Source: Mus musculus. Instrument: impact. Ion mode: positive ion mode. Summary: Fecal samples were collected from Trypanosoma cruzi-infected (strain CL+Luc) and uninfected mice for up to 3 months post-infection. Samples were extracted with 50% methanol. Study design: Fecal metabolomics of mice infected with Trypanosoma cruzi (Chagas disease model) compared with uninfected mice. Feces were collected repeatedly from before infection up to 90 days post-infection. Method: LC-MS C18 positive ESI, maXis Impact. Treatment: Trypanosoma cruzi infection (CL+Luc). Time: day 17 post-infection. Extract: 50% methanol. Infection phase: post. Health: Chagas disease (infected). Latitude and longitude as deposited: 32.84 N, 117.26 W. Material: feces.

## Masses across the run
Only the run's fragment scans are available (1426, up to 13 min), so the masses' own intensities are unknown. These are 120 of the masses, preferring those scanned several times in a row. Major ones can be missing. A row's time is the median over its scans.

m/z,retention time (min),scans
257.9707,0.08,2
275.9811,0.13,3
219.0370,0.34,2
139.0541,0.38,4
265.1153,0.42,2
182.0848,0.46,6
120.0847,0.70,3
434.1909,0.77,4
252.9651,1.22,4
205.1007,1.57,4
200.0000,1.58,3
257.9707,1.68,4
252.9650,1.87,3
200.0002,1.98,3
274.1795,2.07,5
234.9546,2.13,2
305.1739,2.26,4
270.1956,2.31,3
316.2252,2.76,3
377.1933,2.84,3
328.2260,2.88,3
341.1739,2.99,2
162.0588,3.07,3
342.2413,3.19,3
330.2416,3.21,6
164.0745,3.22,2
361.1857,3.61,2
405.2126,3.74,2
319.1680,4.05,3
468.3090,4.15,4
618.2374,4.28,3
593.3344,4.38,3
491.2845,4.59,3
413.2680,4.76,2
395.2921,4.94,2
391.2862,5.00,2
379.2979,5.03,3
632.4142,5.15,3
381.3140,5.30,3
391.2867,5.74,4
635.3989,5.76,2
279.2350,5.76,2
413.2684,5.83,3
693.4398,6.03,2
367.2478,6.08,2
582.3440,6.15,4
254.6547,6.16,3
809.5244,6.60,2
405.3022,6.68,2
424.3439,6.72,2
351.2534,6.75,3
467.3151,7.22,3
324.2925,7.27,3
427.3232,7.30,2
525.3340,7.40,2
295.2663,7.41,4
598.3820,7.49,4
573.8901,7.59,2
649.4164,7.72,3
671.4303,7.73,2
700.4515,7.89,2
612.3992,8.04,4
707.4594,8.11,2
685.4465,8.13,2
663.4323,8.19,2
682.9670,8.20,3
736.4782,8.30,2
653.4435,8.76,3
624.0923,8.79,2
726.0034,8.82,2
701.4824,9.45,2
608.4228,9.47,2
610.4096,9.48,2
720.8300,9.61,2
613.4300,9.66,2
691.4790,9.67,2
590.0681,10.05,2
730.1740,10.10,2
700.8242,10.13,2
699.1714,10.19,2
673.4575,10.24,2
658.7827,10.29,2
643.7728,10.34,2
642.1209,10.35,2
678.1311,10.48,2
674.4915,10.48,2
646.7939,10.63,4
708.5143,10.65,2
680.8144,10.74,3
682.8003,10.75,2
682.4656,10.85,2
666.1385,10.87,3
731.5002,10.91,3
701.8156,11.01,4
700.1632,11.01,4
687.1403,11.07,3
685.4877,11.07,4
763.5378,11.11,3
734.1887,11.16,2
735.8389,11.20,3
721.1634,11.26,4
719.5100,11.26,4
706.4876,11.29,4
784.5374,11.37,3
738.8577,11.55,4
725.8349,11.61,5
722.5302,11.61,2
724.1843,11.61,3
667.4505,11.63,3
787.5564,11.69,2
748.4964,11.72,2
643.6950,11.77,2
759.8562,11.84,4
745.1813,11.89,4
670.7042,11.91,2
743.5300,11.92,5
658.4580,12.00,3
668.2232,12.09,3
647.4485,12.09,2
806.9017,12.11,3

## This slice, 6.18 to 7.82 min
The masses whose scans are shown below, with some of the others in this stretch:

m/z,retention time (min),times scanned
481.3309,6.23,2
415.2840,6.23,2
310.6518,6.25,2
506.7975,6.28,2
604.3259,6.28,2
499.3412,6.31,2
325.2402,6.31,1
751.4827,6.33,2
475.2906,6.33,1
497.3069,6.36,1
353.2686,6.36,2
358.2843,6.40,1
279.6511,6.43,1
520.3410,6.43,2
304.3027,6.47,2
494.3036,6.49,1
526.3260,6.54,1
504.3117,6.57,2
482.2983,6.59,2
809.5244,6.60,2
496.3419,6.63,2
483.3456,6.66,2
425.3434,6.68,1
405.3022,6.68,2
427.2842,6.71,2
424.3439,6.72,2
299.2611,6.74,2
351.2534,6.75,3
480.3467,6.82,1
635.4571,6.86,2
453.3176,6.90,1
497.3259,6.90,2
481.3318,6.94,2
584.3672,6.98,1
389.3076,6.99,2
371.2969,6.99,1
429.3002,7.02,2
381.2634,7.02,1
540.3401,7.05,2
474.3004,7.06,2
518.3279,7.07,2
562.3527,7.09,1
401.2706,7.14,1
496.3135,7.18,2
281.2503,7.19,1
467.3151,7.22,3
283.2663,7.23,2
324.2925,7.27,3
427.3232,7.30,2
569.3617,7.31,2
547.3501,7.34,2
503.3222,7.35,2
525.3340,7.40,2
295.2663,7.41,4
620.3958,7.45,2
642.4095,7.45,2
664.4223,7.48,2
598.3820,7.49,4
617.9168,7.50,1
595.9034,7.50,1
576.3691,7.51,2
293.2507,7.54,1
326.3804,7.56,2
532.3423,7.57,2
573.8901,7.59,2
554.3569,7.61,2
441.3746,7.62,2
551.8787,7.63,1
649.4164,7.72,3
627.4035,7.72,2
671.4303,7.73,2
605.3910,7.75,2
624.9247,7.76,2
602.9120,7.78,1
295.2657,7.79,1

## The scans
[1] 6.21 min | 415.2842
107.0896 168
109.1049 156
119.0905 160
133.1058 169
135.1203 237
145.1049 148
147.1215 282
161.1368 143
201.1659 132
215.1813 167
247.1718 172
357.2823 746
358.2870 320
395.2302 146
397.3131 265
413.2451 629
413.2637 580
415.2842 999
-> Composition C24H40NaO4+; not identified further. A better scan would help confirm this.

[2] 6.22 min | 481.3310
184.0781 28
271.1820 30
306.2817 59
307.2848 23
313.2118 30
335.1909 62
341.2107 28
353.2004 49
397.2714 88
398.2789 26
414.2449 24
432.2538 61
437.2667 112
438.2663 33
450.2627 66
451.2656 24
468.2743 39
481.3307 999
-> No confident match or formula.

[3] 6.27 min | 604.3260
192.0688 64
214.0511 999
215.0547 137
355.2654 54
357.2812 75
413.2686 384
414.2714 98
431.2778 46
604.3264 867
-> Tentative composition C34H47NNaO7+.
Assigned peaks: 214.0511 C12H8NO3+; 604.3264 C34H47NNaO7+ (precursor)
Chance of each structure for C34H47NO7 [M+Na]+: CC(CCC(=O)O)C1CCC2C3C(O)CC4CC(OC(=O)CC5C(=O)Nc6ccccc65)CCC4(C)C3CC(O)C12C (in silico), p=23%; something else, p=77%

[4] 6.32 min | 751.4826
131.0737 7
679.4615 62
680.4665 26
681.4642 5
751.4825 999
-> Tentative composition C36H72NaO14+. This ion alone may not settle the call.
Assigned peaks: 679.4615 C33H68NaO12+; 751.4825 C36H72NaO14+ (precursor)

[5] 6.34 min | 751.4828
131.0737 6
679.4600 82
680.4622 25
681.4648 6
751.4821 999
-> Tentative composition C36H72NaO14+. This ion alone may not settle the call.
Assigned peaks: 679.4600 C33H68NaO12+; 751.4821 C36H72NaO14+ (precursor)

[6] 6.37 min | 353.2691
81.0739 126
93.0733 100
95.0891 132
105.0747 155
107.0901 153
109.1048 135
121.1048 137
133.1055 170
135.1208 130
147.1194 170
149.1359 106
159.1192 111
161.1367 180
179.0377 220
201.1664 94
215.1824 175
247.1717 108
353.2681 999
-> Tentative composition C21H37O4+. A better scan would help confirm this. Some main peaks are unassigned, so the spectrum may be mixed.

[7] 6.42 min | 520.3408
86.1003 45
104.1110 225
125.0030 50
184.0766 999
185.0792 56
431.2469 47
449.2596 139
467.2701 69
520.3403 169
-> Lipid LPC 18:2 (C26H50NO7P, [M+H]+), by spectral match. The chain is known only by its carbons and double bonds. Belongs to lysophosphatidylcholine.
Assigned peaks: 184.0766 C12H10NO+; 520.3403 C26H51NO7P+ (precursor)

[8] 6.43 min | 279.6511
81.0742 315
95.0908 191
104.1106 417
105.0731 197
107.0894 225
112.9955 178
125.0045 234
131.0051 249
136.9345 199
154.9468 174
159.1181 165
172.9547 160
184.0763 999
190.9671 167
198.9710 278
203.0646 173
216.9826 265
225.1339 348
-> Not annotated.

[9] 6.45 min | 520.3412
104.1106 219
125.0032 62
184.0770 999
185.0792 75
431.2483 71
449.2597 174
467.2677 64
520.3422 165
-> Likely formula C26H50NO7P ([M+H]+, ion C26H51NO7P+). Likely class: Glycerophospholipids.
Assigned peaks: 184.0770 C12H10NO+; 520.3422 C26H51NO7P+ (precursor)

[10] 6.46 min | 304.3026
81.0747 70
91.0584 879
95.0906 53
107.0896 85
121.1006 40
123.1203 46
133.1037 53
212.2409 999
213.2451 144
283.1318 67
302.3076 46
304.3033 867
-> Composition C21H38N+; not identified further. A better scan would help confirm this. Some main peaks are unassigned, so the spectrum may be mixed.

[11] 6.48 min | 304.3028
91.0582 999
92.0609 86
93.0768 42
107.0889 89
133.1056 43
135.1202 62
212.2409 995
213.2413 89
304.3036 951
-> Tentative composition C21H38N+. A better scan would help confirm this. Some main peaks are unassigned, so the spectrum may be mixed.

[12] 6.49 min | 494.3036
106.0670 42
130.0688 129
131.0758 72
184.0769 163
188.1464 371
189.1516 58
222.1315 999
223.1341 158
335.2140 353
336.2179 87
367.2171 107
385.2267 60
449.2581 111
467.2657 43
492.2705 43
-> Likely formula C29H39N3O4 ([M+H]+, ion C29H40N3O4+). Some main peaks are unassigned, so the spectrum may be mixed.

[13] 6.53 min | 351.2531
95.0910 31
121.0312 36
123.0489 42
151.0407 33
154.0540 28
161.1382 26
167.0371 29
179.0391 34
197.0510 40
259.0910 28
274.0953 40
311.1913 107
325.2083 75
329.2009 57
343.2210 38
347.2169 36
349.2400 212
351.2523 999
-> Composition C19H36NaO4+; not identified further. This ion alone may not settle the call.

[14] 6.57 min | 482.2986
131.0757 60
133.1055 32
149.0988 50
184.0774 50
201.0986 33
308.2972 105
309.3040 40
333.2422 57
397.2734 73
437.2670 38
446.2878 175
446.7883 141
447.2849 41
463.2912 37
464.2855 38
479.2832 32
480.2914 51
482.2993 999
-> Losses from the precursor: H2O to 464.2855.

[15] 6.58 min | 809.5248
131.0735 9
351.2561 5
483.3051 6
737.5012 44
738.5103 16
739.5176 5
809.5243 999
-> Tentative composition C39H78NaO15+. This ion alone may not settle the call.
Assigned peaks: 351.2561 C21H35O4+; 737.5012 C36H74NaO13+; 809.5243 C39H78NaO15+ (precursor)

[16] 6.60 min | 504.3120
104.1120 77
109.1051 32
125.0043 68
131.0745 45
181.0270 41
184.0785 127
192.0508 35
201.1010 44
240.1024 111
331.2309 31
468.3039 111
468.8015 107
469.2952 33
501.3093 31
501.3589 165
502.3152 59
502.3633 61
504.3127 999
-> Tentative composition C25H47NO7P+. May be an in-source fragment.

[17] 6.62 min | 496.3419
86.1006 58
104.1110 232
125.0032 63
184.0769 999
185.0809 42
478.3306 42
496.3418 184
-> [M]+ of LPC 16:0, C24H51NO7P; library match, given at the level the spectrum supports. Branching and the place of the chain on the backbone are not determined. Class: lysophosphatidylcholine.
Assigned peaks: 184.0769 C12H10NO+; 478.3306 C24H49NO6P+; 496.3418 C24H51NO7P+ (precursor)

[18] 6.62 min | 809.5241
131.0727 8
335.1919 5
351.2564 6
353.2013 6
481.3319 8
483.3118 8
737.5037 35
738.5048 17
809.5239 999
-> Tentative composition C39H78NaO15+. This ion alone may not settle the call.

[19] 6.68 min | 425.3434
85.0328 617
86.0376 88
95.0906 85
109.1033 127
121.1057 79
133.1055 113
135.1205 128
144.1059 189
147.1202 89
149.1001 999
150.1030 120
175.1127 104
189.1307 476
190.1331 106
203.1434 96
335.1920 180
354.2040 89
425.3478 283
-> Tentative composition C29H45O2+. Some main peaks are unassigned, so the spectrum may be mixed.

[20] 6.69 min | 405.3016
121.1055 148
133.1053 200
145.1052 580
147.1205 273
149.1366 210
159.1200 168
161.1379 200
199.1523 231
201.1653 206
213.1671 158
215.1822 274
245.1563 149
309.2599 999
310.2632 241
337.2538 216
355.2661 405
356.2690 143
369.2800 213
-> [M+H]+ of methyl (3alpha)-3-hydroxy-12-oxocholan-24-oate (C25H40O4); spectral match. COC(=O)CCC(C)C1CCC2C3CCC4CC(O)CCC4(C)C3CC(=O)C12C. (Steroids and steroid derivatives).
Assigned peaks: 201.1653 C15H21+; 215.1822 C16H23+; 245.1563 C16H21O2+; 309.2599 C23H33+; 337.2538 C24H33O+; 355.2661 C24H35O2+; 369.2800 C25H37O2+

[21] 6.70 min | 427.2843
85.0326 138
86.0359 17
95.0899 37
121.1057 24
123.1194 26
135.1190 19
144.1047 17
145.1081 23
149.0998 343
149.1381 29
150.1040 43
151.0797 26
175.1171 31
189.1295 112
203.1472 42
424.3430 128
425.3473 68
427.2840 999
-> Appears at about the same time as scan 20, and the two masses fit one molecule, C25H40O4, as [M+H]+ there and [M+Na]+ here. That would make the ion C25H40NaO4+.

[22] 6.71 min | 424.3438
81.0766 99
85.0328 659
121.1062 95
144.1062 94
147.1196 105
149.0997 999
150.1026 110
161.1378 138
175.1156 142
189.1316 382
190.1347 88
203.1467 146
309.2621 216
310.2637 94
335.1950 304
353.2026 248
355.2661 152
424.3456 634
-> Tentative composition C25H46NO4+. A better scan would help confirm this. Some main peaks are unassigned, so the spectrum may be mixed.

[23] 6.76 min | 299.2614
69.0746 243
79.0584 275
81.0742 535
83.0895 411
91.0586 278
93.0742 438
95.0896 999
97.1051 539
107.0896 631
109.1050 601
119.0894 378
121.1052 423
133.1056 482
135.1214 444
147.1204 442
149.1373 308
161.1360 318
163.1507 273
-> Composition C18H35O3+; not identified further. A better scan would help confirm this. Some main peaks are unassigned, so the spectrum may be mixed.

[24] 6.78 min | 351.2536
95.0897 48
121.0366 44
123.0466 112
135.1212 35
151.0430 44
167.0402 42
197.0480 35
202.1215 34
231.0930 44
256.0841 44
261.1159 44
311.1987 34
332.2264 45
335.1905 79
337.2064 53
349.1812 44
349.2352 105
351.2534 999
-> Tentative composition C19H36NaO4+. This ion alone may not settle the call.

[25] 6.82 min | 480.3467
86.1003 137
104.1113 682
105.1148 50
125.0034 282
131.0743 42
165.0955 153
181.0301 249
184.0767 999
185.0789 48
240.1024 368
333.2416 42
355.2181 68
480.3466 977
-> Composition C24H51NO6P+; not identified further. A better scan would help confirm this.

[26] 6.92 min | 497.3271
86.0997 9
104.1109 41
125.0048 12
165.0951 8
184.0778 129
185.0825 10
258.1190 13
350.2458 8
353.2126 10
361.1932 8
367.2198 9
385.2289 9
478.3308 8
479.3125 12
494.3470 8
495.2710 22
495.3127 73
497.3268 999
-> Tentative composition C29H46NaO5+. A better scan would help confirm this.

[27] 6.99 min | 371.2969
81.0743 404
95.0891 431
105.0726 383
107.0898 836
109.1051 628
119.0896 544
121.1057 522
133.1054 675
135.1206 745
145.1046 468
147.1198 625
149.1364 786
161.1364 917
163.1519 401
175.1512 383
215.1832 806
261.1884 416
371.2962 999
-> Tentative composition C25H39O2+. A better scan would help confirm this. Some main peaks are unassigned, so the spectrum may be mixed.

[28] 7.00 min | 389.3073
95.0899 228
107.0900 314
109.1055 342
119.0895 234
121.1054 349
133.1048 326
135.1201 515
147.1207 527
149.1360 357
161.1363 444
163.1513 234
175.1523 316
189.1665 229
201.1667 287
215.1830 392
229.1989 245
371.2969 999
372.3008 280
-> Composition C25H41O3+; not identified further. A better scan would help confirm this. Some main peaks are unassigned, so the spectrum may be mixed.

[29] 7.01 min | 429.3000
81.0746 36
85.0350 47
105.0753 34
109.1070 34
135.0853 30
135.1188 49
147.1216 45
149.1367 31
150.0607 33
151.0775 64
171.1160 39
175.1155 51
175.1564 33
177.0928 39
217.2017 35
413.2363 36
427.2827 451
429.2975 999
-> Tentative composition C25H42NaO4+. A better scan would help confirm this.

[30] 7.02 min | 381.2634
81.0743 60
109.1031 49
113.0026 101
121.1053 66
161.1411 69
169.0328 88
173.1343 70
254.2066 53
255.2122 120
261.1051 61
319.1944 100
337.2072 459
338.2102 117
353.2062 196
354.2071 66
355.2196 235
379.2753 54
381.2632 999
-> Unassigned.

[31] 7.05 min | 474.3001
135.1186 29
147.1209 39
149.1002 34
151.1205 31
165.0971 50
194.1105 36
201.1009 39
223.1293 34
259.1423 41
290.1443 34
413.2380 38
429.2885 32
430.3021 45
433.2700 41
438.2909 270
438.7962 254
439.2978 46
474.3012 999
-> Unknown.

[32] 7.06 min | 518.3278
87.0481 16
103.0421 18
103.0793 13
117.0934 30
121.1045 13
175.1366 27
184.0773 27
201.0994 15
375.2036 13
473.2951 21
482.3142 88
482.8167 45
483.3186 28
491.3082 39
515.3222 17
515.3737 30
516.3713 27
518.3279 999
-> Tentative composition C26H49NO7P+. A better scan would help confirm this.

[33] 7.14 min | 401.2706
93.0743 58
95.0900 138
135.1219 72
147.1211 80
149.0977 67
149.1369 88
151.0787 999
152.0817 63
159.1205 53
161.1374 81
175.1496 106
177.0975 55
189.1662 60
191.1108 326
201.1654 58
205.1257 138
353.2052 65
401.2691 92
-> Tentative composition C25H37O4+. Some main peaks are unassigned, so the spectrum may be mixed.

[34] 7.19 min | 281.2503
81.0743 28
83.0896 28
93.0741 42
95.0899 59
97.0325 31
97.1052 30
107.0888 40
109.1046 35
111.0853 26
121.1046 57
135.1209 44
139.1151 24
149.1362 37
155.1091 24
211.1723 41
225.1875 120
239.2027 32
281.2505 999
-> Tentative composition C18H33O2+.

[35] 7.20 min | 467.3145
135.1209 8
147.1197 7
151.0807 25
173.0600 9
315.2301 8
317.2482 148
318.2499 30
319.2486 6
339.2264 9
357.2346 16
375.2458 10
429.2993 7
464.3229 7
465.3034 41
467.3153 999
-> Tentative composition C28H44NaO4+. A better scan would help confirm this.
Assigned peaks: 173.0600 C11H9O2+; 315.2301 C19H32NaO2+; 467.3153 C28H44NaO4+ (precursor)

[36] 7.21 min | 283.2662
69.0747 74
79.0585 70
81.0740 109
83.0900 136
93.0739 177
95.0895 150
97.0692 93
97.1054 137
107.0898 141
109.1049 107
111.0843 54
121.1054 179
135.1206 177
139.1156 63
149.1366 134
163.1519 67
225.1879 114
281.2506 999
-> Tentative composition C18H35O2+. Some main peaks are unassigned, so the spectrum may be mixed.

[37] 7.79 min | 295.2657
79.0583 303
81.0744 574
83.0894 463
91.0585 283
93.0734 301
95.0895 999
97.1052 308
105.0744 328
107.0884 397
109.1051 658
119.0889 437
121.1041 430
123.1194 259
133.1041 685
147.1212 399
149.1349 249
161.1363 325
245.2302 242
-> Tentative composition C19H35O2+. Some main peaks are unassigned, so the spectrum may be mixed.

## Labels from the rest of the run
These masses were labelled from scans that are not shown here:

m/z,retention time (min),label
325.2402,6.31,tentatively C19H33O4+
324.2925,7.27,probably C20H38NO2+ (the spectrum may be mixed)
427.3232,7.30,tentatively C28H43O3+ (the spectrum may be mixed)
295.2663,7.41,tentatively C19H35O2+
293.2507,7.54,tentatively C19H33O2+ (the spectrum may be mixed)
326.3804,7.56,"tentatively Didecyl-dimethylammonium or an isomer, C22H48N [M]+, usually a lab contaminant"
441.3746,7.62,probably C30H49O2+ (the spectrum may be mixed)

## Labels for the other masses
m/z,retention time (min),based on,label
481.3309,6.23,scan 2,unassigned
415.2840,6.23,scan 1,probably C24H40NaO4+
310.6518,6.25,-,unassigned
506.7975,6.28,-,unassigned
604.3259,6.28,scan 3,tentatively C34H47NNaO7+
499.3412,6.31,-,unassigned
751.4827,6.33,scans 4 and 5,tentatively C36H72NaO14+
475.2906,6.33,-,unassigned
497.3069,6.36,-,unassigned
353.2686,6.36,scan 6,tentatively C21H37O4+ (the spectrum may be mixed)
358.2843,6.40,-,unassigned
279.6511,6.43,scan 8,unassigned
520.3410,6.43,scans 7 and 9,"putatively LPC 18:2, C26H50NO7P [M+H]+"
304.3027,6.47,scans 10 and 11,probably C21H38N+ (the spectrum may be mixed)
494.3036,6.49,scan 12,probably C29H39N3O4 [M+H]+ (the spectrum may be mixed)
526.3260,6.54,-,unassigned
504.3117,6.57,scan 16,tentatively C25H47NO7P+
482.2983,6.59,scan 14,unassigned
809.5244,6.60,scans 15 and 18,tentatively C39H78NaO15+
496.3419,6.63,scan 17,"putatively LPC 16:0, C24H51NO7P [M]+"
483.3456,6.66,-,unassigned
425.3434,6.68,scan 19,tentatively C29H45O2+ (the spectrum may be mixed)
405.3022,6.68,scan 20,"putatively methyl (3alpha)-3-hydroxy-12-oxocholan-24-oate, C25H40O4 [M+H]+"
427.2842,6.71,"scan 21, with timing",probably [M+Na]+ of the molecule that gives 405.3022 (C25H40O4)
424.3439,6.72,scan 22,tentatively C25H46NO4+ (the spectrum may be mixed)
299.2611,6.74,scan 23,probably C18H35O3+ (the spectrum may be mixed)
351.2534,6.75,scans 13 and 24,probably C19H36NaO4+
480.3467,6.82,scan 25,probably C24H51NO6P+
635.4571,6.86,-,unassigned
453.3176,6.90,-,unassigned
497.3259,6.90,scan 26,tentatively C29H46NaO5+
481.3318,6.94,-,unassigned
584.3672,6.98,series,"probably an ethoxylated polymer, in a series 44.026 Da apart in neutral mass"
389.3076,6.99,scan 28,probably C25H41O3+ (the spectrum may be mixed)
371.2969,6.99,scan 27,tentatively C25H39O2+ (the spectrum may be mixed)
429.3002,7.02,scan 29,tentatively C25H42NaO4+
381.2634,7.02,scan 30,unassigned
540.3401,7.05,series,"probably an ethoxylated polymer, in a series 44.026 Da apart in neutral mass"
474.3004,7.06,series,"probably an ethoxylated polymer, in a series 44.026 Da apart in neutral mass"
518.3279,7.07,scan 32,"tentatively C26H49NO7P+, in a PEG-type series, so probably a contaminant"
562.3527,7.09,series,"probably an ethoxylated polymer, in a series 44.026 Da apart in neutral mass"
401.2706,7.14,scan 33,tentatively C25H37O4+ (the spectrum may be mixed)
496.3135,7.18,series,"probably an ethoxylated polymer, in a series 44.026 Da apart in neutral mass"
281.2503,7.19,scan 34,tentatively C18H33O2+
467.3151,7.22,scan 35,tentatively C28H44NaO4+
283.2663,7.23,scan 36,tentatively C18H35O2+ (the spectrum may be mixed)
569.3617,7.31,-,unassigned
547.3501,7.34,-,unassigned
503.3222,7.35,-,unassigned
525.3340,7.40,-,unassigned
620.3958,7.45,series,"probably an ethoxylated polymer, in a series 44.026 Da apart in neutral mass"
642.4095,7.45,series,"probably an ethoxylated polymer, in a series 44.026 Da apart in neutral mass"
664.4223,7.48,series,"probably an ethoxylated polymer, in a series 44.026 Da apart in neutral mass"
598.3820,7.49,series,"probably an ethoxylated polymer, in a series 44.026 Da apart in neutral mass"
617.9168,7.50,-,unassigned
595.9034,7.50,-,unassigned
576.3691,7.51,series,"probably an ethoxylated polymer, in a series 44.026 Da apart in neutral mass"
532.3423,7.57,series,"probably an ethoxylated polymer, in a series 44.026 Da apart in neutral mass"
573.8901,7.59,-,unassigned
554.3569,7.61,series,"probably an ethoxylated polymer, in a series 44.026 Da apart in neutral mass"
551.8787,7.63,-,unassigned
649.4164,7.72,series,"probably an ethoxylated polymer, in a series 44.026 Da apart in neutral mass"
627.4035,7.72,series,"probably an ethoxylated polymer, in a series 44.026 Da apart in neutral mass"
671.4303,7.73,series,"probably an ethoxylated polymer, in a series 44.026 Da apart in neutral mass"
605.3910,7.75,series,"probably an ethoxylated polymer, in a series 44.026 Da apart in neutral mass"
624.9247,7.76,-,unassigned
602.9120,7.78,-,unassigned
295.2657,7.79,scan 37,tentatively C19H35O2+ (the spectrum may be mixed)

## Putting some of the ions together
- At 6.68 min, 2 masses probably come from one molecule, putatively methyl (3alpha)-3-hydroxy-12-oxocholan-24-oate (C25H40O4): 405.3022 [M+H]+ and 427.2842 [M+Na]+.